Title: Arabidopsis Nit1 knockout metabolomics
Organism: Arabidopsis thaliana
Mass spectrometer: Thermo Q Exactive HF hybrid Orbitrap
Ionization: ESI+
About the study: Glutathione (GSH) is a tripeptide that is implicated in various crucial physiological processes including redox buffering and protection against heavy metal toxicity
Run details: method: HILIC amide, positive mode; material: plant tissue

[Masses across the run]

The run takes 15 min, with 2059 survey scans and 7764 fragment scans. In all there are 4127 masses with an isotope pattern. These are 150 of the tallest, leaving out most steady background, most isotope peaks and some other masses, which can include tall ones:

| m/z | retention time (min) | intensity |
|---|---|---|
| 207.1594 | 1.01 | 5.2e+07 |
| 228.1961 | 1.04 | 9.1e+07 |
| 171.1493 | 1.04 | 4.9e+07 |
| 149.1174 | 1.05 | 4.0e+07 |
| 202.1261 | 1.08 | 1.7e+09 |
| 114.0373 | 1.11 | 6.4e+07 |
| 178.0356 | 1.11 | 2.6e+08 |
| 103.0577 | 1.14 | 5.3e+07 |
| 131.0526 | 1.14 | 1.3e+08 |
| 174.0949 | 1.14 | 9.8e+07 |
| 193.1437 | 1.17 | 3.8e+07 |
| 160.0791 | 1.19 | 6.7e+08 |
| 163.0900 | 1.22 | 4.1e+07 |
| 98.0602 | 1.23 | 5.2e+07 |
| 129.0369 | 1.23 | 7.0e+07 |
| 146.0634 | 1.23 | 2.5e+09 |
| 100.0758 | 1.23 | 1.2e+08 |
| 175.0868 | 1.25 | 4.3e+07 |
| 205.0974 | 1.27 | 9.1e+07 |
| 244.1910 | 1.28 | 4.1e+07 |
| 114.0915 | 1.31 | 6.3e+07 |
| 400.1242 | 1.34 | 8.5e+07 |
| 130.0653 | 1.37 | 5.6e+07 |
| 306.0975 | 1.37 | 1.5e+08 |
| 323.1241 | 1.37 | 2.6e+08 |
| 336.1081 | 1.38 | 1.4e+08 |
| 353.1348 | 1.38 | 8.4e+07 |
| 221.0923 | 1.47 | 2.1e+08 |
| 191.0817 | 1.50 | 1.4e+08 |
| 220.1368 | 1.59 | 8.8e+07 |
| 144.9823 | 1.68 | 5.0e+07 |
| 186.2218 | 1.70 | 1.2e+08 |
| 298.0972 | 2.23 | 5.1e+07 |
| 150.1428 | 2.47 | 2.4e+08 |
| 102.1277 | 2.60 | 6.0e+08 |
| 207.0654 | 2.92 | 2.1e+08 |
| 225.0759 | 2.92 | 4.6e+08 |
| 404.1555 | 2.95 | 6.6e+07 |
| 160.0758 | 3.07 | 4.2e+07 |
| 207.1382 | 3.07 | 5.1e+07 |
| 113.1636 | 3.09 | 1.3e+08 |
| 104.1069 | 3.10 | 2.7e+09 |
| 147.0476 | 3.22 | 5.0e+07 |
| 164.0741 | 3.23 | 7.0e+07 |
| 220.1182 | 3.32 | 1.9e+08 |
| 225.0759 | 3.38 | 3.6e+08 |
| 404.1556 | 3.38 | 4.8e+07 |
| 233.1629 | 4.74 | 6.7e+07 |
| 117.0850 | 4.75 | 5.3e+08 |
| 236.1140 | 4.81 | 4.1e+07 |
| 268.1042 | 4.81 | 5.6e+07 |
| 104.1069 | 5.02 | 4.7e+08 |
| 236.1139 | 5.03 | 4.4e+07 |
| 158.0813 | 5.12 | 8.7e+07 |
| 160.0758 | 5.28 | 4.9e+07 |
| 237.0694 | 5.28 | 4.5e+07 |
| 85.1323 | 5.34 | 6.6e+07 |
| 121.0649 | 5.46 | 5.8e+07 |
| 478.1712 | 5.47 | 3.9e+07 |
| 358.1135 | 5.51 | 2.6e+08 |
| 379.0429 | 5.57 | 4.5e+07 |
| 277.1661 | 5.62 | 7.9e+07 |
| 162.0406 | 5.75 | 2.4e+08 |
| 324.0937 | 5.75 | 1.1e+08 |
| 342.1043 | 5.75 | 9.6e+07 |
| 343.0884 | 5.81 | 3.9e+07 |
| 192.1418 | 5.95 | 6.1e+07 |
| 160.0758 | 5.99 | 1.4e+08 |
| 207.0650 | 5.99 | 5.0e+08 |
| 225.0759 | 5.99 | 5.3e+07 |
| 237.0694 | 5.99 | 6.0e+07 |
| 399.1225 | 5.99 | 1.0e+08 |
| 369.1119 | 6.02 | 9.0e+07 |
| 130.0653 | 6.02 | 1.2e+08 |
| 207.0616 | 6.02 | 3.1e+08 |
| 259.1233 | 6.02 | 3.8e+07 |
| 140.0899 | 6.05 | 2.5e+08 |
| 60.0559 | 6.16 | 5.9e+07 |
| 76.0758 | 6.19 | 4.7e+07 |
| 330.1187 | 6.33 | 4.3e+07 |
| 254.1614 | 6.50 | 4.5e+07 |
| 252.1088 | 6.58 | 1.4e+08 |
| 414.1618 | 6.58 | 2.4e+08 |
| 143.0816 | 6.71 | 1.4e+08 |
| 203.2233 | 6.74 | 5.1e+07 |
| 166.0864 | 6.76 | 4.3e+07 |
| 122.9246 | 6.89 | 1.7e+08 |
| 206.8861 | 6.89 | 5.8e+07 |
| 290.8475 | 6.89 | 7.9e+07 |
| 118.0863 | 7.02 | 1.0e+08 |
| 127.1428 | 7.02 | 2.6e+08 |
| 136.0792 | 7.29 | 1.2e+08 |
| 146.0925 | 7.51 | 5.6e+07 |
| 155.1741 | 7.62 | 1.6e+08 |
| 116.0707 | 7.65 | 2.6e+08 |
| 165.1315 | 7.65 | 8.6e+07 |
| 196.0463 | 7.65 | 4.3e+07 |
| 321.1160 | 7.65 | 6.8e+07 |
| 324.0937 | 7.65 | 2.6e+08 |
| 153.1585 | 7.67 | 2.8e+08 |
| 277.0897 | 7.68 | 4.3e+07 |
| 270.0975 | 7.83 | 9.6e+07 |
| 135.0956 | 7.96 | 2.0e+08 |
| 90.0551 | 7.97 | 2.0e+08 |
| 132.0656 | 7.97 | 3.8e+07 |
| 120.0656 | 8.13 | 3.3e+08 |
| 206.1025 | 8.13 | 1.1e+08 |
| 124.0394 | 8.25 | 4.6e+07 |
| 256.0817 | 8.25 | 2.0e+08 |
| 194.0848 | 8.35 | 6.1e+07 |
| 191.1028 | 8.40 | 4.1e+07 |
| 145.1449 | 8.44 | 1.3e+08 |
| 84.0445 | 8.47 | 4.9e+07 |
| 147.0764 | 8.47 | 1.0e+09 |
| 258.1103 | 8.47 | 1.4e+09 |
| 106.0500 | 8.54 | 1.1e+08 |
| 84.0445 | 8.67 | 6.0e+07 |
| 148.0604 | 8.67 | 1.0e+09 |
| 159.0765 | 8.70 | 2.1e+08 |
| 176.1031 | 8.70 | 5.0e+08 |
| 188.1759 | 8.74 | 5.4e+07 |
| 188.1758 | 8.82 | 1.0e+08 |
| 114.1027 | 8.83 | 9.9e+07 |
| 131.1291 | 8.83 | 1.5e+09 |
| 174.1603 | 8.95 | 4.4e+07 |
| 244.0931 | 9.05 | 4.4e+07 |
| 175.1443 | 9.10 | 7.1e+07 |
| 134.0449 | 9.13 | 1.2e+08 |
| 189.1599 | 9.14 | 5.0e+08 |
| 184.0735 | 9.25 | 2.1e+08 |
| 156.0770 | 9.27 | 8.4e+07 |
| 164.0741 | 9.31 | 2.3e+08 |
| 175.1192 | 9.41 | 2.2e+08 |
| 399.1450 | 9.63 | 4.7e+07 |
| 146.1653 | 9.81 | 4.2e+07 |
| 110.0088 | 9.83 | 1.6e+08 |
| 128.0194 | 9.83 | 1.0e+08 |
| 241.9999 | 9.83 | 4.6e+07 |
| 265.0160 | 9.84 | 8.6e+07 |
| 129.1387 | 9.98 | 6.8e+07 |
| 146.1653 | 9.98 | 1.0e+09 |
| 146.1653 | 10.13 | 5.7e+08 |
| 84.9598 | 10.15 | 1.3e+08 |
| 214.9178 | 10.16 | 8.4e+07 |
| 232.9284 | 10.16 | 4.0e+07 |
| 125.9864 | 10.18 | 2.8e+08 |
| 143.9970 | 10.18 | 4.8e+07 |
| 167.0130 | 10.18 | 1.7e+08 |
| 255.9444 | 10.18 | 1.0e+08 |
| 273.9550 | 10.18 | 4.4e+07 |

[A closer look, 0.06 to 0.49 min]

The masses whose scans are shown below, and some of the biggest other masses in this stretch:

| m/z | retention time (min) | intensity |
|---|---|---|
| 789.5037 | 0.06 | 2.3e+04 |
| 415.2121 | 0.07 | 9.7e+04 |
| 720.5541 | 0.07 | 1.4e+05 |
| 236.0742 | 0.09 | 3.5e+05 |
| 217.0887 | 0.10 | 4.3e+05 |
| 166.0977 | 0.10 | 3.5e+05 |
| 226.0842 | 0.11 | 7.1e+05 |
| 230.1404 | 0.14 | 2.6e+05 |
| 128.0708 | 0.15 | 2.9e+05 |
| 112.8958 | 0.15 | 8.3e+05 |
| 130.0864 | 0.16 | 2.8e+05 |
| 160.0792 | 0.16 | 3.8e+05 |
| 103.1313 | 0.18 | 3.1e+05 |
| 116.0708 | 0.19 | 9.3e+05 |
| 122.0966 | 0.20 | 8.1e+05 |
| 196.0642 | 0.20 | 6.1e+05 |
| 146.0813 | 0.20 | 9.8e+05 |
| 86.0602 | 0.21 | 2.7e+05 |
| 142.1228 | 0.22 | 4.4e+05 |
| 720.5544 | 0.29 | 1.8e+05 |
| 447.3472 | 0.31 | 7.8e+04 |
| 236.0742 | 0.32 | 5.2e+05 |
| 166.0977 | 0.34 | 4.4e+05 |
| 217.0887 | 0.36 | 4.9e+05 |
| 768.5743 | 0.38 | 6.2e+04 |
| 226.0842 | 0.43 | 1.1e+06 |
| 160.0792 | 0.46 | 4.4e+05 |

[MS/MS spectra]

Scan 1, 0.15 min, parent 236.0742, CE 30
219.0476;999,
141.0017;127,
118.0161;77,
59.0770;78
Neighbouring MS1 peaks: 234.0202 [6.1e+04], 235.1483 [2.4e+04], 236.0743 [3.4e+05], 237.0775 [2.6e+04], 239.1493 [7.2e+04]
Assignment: Tentative composition C12H14NO2S+.
Fragment ions: 219.0476 C12H11O2S+ loss of NH3

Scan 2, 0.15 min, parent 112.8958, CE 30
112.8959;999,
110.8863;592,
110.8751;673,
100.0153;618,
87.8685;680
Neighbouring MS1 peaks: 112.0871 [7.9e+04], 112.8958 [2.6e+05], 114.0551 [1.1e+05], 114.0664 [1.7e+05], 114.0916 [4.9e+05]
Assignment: Reads as inorganic or metal-containing ion.

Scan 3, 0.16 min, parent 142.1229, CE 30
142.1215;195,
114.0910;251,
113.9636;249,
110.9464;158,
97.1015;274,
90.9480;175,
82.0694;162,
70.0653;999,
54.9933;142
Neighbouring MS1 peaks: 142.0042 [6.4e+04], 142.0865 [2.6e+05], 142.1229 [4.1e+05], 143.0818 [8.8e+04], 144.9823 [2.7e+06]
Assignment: Composition C8H16NO+; not identified further. A better scan would help confirm this. The spectrum may be mixed.
Candidates for C8H17NO2 [M+H-H2O]+, with the chance of each: Pregabalin, CC(C)CC(CN)CC(=O)O (15%); not listed (85%)
Fragment ions: 70.0653 C4H8N+ loss of C4H8O; 97.1015 C7H13+ loss of CH3NO; 114.0910 C6H12NO+ loss of C2H4; 142.1215 C8H16NO+ (precursor)

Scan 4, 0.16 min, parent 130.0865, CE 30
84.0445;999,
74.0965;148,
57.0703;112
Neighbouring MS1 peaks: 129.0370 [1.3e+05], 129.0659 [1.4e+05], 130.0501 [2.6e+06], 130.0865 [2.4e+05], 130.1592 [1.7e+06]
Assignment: Tentatively Pipecolic acid, O=C(O)C1CCCCN1 (C6H11NO2, [M+H]+). Likely class: Carboxylic acids and derivatives. The spectrum may be mixed.
Candidates for C6H11NO2 [M+H]+, with the chance of each: Pipecolic acid, O=C(O)C1CCCCN1 (62%); not listed (38%)
Fragment ions: 57.0703 C4H9+ loss of C2H3NO2; 74.0965 C4H12N+ loss of C2O2; 84.0445 C4H6NO+ loss of C2H6O

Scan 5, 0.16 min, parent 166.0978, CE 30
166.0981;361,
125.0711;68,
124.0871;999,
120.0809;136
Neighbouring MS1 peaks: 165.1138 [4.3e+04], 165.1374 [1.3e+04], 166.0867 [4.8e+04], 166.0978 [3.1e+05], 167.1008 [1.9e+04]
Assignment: Likely formula C8H11N3O ([M+H]+, ion C8H12N3O+).
Fragment ions: 124.0871 C6H10N3+ loss of C2H2O; 125.0711 C6H9N2O+ loss of C2H3N; 166.0981 C8H12N3O+ (precursor)

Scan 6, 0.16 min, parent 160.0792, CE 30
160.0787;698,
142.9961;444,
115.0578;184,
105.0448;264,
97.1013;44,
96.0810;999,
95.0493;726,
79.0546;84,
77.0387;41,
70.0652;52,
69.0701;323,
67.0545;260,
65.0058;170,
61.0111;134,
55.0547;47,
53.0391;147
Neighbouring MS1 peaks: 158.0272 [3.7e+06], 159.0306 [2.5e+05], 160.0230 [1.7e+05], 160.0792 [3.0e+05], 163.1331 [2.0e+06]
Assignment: Tentatively 6-methylsulfinylhexanenitrile, C[S+]([O-])CCCCCC#N or a related isomer (C7H13NOS, [M+H]+).
Candidates for C7H13NOS [M+H]+, with the chance of each: 6-methylsulfinylhexanenitrile, C[S+]([O-])CCCCCC#N (37%); 6-(methylthio)hexanenitrile oxide, CSCCCCCC#[N+][O-] (7%); not listed (56%)
Fragment ions: 53.0391 C4H5+; 55.0547 C4H7+; 61.0111 C2H5S+ loss of C5H9NO; 65.0058 CH5OS+ loss of C6H9N; 67.0545 C5H7+ loss of C2H7NOS; 69.0701 C5H9+ loss of C2H5NOS; 70.0652 C4H8N+ loss of C3H6OS; 77.0387 C6H5+; 79.0546 C6H7+; 95.0493 C6H7O+; 96.0810 C6H10N+ loss of CH4OS; 97.1013 C7H13+ loss of HNOS; 115.0578 C6H11S+ loss of CH3NO; 160.0787 C7H14NOS+ (precursor)

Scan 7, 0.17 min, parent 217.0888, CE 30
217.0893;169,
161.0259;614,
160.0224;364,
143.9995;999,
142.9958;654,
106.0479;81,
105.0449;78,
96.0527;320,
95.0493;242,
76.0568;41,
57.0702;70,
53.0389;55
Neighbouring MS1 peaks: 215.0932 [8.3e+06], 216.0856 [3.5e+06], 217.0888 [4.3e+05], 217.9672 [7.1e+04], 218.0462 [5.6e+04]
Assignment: Reads as magnesium adduct ion (MgC4H16N3O4Na+).

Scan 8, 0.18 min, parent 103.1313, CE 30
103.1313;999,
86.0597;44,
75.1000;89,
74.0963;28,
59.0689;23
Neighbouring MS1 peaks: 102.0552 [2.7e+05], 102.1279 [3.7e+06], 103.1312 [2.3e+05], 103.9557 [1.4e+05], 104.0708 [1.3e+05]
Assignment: Composition C6H16N+; not identified further. What was isolated is the M+1 isotope of that ion.

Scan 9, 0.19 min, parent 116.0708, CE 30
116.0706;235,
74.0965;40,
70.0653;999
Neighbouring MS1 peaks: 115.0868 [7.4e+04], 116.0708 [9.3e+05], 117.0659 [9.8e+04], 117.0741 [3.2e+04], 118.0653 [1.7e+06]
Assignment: Likely Proline, O=C(O)C1CCCN1 or a close isomer (C5H9NO2, [M+H]+). Likely class: Carboxylic acids and derivatives.
Candidates for C5H9NO2 [M+H]+, with the chance of each: Proline, O=C(O)C1CCCN1 (43%); 2-(prop-1-enylamino)acetic acid, CC=CNCC(=O)O (3%); not listed (54%)
Fragment ions: 70.0653 C4H8N+ loss of CH2O2; 116.0706 C5H10NO2+ (precursor)

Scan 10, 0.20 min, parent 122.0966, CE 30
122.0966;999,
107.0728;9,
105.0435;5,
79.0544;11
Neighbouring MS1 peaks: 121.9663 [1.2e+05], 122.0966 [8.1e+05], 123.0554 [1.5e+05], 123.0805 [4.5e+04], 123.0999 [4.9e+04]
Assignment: Likely formula C8H11N ([M+H]+, ion C8H12N+).
Candidates for C8H11N [M+H]+, with the chance of each: 2,5-Xylidine, Cc1ccc(C)c(N)c1 (29%); 3,5-Xylidine, Cc1cc(C)cc(N)c1 (7%); 2,4,6-Trimethylpyridine, Cc1cc(C)nc(C)c1 (7%); not listed (57%)
Fragment ions: 79.0544 C6H7+ loss of C2H5N; 107.0728 C7H9N+•; 122.0966 C8H12N+ (precursor)

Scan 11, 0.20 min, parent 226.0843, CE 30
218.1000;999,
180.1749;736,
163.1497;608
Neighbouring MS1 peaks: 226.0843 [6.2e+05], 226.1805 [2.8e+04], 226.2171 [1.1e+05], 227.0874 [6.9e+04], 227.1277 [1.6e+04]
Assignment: Composition C9H17KNO3+; not identified further. Another ion of the same compound would help confirm this.

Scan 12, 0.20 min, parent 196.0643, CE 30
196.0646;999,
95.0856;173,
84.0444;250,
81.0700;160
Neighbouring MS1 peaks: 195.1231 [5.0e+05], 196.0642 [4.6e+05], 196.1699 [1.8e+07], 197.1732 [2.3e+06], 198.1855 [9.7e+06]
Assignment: [M+H]+ of C6H13NO4S, probably MES, O=S(=O)(O)CCN1CCOCC1. A better scan would help confirm this. The spectrum may be mixed.
Candidates for C6H13NO4S [M+H]+, with the chance of each: MES, O=S(=O)(O)CCN1CCOCC1 (88%); not listed (12%)
Fragment ions: 81.0700 C6H9+; 84.0444 C4H6NO+; 196.0646 C6H14NO4S+ (precursor)

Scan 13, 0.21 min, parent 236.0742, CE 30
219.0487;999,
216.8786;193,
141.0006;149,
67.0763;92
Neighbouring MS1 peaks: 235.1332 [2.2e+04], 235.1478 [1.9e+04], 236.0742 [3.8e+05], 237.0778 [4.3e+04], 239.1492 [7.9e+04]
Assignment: Tentative composition C12H14NO2S+.

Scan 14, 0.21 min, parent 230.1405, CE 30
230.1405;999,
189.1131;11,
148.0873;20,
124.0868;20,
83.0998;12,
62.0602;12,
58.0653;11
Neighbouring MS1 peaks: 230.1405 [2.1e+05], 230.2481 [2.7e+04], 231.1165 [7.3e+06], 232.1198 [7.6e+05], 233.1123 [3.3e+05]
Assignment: Composition C12H16N5+; not identified further. A better scan would help confirm this.
Fragment ions: 58.0653 C3H8N+; 124.0868 C6H10N3+; 148.0873 C8H10N3+ loss of C4H6N2; 189.1131 C10H13N4+ loss of C2H3N; 230.1405 C12H16N5+ (precursor)

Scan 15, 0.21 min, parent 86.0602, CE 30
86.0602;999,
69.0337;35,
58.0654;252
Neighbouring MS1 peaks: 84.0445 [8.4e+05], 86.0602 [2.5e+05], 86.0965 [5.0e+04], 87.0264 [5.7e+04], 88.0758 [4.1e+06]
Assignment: Likely formula C4H7NO ([M+H]+, ion C4H8NO+).
Candidates for C4H7NO [M+H]+, with the chance of each: 2-Pyrrolidinone, OC1=NCCC1 (17%); Methacrylamide, C=C(C)C(N)=O (7%); 3-ethylaziridin-2-one, CCC1NC1=O (5%); 3-iminobutan-2-one, CC(=N)C(C)=O (4%); not listed (67%)
Fragment ions: 58.0654 C3H8N+ loss of CO; 69.0337 C4H5O+ loss of NH3; 86.0602 C4H8NO+ (precursor)

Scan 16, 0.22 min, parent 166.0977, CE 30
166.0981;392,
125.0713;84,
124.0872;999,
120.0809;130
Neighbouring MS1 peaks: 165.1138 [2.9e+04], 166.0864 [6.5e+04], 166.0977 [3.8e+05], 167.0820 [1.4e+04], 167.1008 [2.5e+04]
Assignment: Likely formula C8H11N3O ([M+H]+, ion C8H12N3O+).
Fragment ions: 124.0872 C6H10N3+ loss of C2H2O; 125.0713 C6H9N2O+ loss of C2H3N; 166.0981 C8H12N3O+ (precursor)

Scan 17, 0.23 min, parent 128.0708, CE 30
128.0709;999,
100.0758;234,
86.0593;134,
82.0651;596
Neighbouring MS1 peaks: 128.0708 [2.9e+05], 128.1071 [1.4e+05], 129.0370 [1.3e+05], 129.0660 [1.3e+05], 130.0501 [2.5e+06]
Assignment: Likely formula C6H9NO2 ([M+H]+, ion C6H10NO2+). Likely class: Carboxylic acids and derivatives.
Fragment ions: 82.0651 C5H8N+ loss of CH2O2; 86.0593 C4H8NO+ loss of C2H2O; 100.0758 C5H10NO+ loss of CO; 128.0709 C6H10NO2+ (precursor)

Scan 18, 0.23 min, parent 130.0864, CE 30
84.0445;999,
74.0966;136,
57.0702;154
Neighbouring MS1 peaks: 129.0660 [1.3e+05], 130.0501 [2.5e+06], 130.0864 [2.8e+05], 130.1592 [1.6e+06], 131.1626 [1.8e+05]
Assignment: Tentatively Pipecolic acid, O=C(O)C1CCCCN1 (C6H11NO2, [M+H]+). Likely class: Carboxylic acids and derivatives. The spectrum may be mixed.
Candidates for C6H11NO2 [M+H]+, with the chance of each: Pipecolic acid, O=C(O)C1CCCCN1 (63%); not listed (37%)
Fragment ions: 57.0702 C4H9+ loss of C2H3NO2; 74.0966 C4H12N+ loss of C2O2; 84.0445 C4H6NO+ loss of C2H6O

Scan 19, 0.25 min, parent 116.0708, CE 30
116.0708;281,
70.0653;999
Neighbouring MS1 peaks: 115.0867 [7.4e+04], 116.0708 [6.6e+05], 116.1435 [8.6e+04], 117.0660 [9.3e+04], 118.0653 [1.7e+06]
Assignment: Likely formula C5H9NO2 ([M+H]+, ion C5H10NO2+). Likely class: Carboxylic acids and derivatives.
Candidates for C5H9NO2 [M+H]+, with the chance of each: Proline, O=C(O)C1CCCN1 (41%); not listed (59%)
Fragment ions: 70.0653 C4H8N+ loss of CH2O2; 116.0708 C5H10NO2+ (precursor)

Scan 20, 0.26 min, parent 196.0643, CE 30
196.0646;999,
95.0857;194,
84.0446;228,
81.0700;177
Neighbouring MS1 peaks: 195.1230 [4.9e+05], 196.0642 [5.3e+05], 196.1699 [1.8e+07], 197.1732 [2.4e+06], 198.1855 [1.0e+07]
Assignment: [M+H]+ of C6H13NO4S, probably MES, O=S(=O)(O)CCN1CCOCC1. A better scan would help confirm this. The spectrum may be mixed.
Candidates for C6H13NO4S [M+H]+, with the chance of each: MES, O=S(=O)(O)CCN1CCOCC1 (88%); not listed (12%)
Fragment ions: 81.0700 C6H9+; 84.0446 C4H6NO+; 196.0646 C6H14NO4S+ (precursor)

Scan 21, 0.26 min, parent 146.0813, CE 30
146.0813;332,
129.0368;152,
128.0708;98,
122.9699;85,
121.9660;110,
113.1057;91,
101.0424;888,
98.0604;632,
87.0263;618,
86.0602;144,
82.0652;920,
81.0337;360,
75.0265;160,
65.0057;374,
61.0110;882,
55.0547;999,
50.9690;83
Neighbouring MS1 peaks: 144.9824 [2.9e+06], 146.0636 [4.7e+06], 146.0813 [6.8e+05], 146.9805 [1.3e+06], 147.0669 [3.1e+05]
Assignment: Tentatively N-Isobutyrylglycine, CC(C)C(=O)NCC(=O)O or a related isomer (C6H11NO3, [M+H]+). The spectrum may be mixed.

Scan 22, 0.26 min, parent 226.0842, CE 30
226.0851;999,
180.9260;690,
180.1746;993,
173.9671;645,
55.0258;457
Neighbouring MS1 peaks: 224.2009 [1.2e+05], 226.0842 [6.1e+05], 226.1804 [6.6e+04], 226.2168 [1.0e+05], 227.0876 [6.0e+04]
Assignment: Composition C9H17KNO3+; not identified further. Another ion of the same compound would help confirm this.

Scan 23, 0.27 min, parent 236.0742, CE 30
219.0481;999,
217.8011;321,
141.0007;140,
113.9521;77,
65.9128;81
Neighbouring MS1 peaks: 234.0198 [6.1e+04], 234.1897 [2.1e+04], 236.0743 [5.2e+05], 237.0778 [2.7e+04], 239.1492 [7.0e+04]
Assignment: Composition C12H14NO2S+; not identified further. A better scan would help confirm this.
Fragment ions: 141.0007 C6H5O2S+ loss of C6H9N; 219.0481 C12H11O2S+ loss of NH3

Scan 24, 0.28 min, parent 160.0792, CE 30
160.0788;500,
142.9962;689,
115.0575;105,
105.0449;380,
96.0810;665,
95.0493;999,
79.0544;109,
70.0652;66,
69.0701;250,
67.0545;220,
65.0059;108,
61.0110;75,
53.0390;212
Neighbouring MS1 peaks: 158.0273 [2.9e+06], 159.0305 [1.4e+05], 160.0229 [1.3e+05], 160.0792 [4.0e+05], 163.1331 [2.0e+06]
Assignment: Tentatively 6-methylsulfinylhexanenitrile, C[S+]([O-])CCCCCC#N or a related isomer (C7H13NOS, [M+H]+).
Candidates for C7H13NOS [M+H]+, with the chance of each: 6-methylsulfinylhexanenitrile, C[S+]([O-])CCCCCC#N (37%); 6-(methylthio)hexanenitrile oxide, CSCCCCCC#[N+][O-] (7%); not listed (56%)
Fragment ions: 53.0390 C4H5+; 61.0110 C2H5S+ loss of C5H9NO; 65.0059 CH5OS+ loss of C6H9N; 67.0545 C5H7+ loss of C2H7NOS; 69.0701 C5H9+ loss of C2H5NOS; 70.0652 C4H8N+ loss of C3H6OS; 79.0544 C6H7+; 95.0493 C6H7O+; 96.0810 C6H10N+ loss of CH4OS; 115.0575 C6H11S+ loss of CH3NO; 160.0788 C7H14NOS+ (precursor)

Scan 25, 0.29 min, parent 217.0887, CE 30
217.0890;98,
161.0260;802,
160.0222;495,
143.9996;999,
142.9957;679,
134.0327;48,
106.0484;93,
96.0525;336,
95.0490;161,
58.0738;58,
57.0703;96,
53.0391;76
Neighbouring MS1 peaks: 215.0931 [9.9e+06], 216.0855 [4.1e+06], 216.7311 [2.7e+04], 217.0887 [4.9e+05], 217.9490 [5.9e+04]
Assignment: Reads as magnesium adduct ion (MgC4H16N3O4Na+).

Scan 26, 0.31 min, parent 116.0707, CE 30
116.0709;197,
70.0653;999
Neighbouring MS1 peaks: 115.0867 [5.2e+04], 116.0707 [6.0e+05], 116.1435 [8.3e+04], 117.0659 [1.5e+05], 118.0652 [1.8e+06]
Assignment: Tentatively Proline, O=C(O)C1CCCN1 or a related isomer (C5H9NO2, [M+H]+). Likely class: Carboxylic acids and derivatives.
Candidates for C5H9NO2 [M+H]+, with the chance of each: Proline, O=C(O)C1CCCN1 (45%); not listed (55%)
Fragment ions: 70.0653 C4H8N+ loss of CH2O2; 116.0709 C5H10NO2+ (precursor)

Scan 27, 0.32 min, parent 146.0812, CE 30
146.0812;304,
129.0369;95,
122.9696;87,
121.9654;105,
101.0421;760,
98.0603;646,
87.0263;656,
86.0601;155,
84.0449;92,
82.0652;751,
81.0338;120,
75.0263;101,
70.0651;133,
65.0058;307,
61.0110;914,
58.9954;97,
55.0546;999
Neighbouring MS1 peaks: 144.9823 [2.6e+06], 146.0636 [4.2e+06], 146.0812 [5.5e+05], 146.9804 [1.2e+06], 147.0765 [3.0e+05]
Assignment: Tentatively N-Isobutyrylglycine, CC(C)C(=O)NCC(=O)O or a related isomer (C6H11NO3, [M+H]+). The spectrum may be mixed.

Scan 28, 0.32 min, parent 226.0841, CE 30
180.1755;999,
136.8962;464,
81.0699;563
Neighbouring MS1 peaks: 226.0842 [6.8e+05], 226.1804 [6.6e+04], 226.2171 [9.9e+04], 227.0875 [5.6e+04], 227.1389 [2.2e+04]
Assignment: Composition C9H17KNO3+; not identified further. Another ion of the same compound would help confirm this.

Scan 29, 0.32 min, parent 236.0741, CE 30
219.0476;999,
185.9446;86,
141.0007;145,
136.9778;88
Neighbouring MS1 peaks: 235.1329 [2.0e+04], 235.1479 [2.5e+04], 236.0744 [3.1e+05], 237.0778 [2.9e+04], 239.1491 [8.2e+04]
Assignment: Tentative composition C12H14NO2S+.
Fragment ions: 141.0007 C6H5O2S+ loss of C6H9N; 219.0476 C12H11O2S+ loss of NH3

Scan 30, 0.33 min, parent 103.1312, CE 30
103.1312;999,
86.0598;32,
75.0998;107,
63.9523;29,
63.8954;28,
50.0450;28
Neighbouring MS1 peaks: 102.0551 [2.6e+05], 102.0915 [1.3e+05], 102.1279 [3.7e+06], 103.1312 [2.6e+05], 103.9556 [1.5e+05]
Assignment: Tentative composition C6H16N+. What was isolated is the M+1 isotope of that ion.

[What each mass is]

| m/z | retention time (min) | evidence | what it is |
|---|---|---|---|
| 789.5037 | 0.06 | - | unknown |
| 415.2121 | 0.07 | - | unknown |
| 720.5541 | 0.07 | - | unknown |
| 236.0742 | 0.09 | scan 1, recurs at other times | tentatively C12H14NO2S+ (perhaps background, or a peak's tail) |
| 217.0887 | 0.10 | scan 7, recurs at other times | probably a magnesium adduct ion (perhaps background, or a peak's tail) |
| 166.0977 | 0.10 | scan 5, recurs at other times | probably C8H11N3O [M+H]+ (perhaps background, or a peak's tail) |
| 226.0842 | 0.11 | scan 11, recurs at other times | probably C9H17KNO3+ (perhaps background, or a peak's tail) |
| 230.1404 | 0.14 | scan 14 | probably C12H16N5+ |
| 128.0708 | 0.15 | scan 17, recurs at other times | probably C6H9NO2 [M+H]+ (perhaps background, or a peak's tail) |
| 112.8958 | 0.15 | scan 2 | probably an inorganic or metal-containing ion |
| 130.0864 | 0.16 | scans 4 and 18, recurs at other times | tentatively Pipecolic acid, C6H11NO2 [M+H]+ (the spectrum may be mixed) (perhaps background, or a peak's tail) |
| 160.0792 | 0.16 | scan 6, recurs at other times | tentatively 6-methylsulfinylhexanenitrile or an isomer, C7H13NOS [M+H]+ (perhaps background, or a peak's tail) |
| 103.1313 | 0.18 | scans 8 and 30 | perhaps an isotope peak of C6H16N+ |
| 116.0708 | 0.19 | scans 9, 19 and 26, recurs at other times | likely Proline or an isomer, C5H9NO2 [M+H]+ (perhaps background, or a peak's tail) |
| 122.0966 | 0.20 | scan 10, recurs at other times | probably C8H11N [M+H]+ (perhaps background, or a peak's tail) |
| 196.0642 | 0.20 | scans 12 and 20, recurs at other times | likely MES, C6H13NO4S [M+H]+ (the spectrum may be mixed), usually a lab contaminant (perhaps background, or a peak's tail) |
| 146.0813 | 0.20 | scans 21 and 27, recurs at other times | tentatively N-Isobutyrylglycine or an isomer, C6H11NO3 [M+H]+ (the spectrum may be mixed) (perhaps background, or a peak's tail) |
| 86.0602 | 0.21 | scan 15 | probably C4H7NO [M+H]+ |
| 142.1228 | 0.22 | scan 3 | probably C8H16NO+ (the spectrum may be mixed) |
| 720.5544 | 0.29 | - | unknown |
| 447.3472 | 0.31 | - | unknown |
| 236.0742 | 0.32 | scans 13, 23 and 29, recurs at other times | tentatively C12H14NO2S+ (perhaps background, or a peak's tail) |
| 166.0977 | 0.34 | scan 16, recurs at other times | probably C8H11N3O [M+H]+ (perhaps background, or a peak's tail) |
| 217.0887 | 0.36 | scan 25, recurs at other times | probably a magnesium adduct ion (perhaps background, or a peak's tail) |
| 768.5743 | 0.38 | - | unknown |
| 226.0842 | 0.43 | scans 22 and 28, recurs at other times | probably C9H17KNO3+ (perhaps background, or a peak's tail) |
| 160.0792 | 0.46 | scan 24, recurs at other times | tentatively 6-methylsulfinylhexanenitrile or an isomer, C7H13NOS [M+H]+ (perhaps background, or a peak's tail) |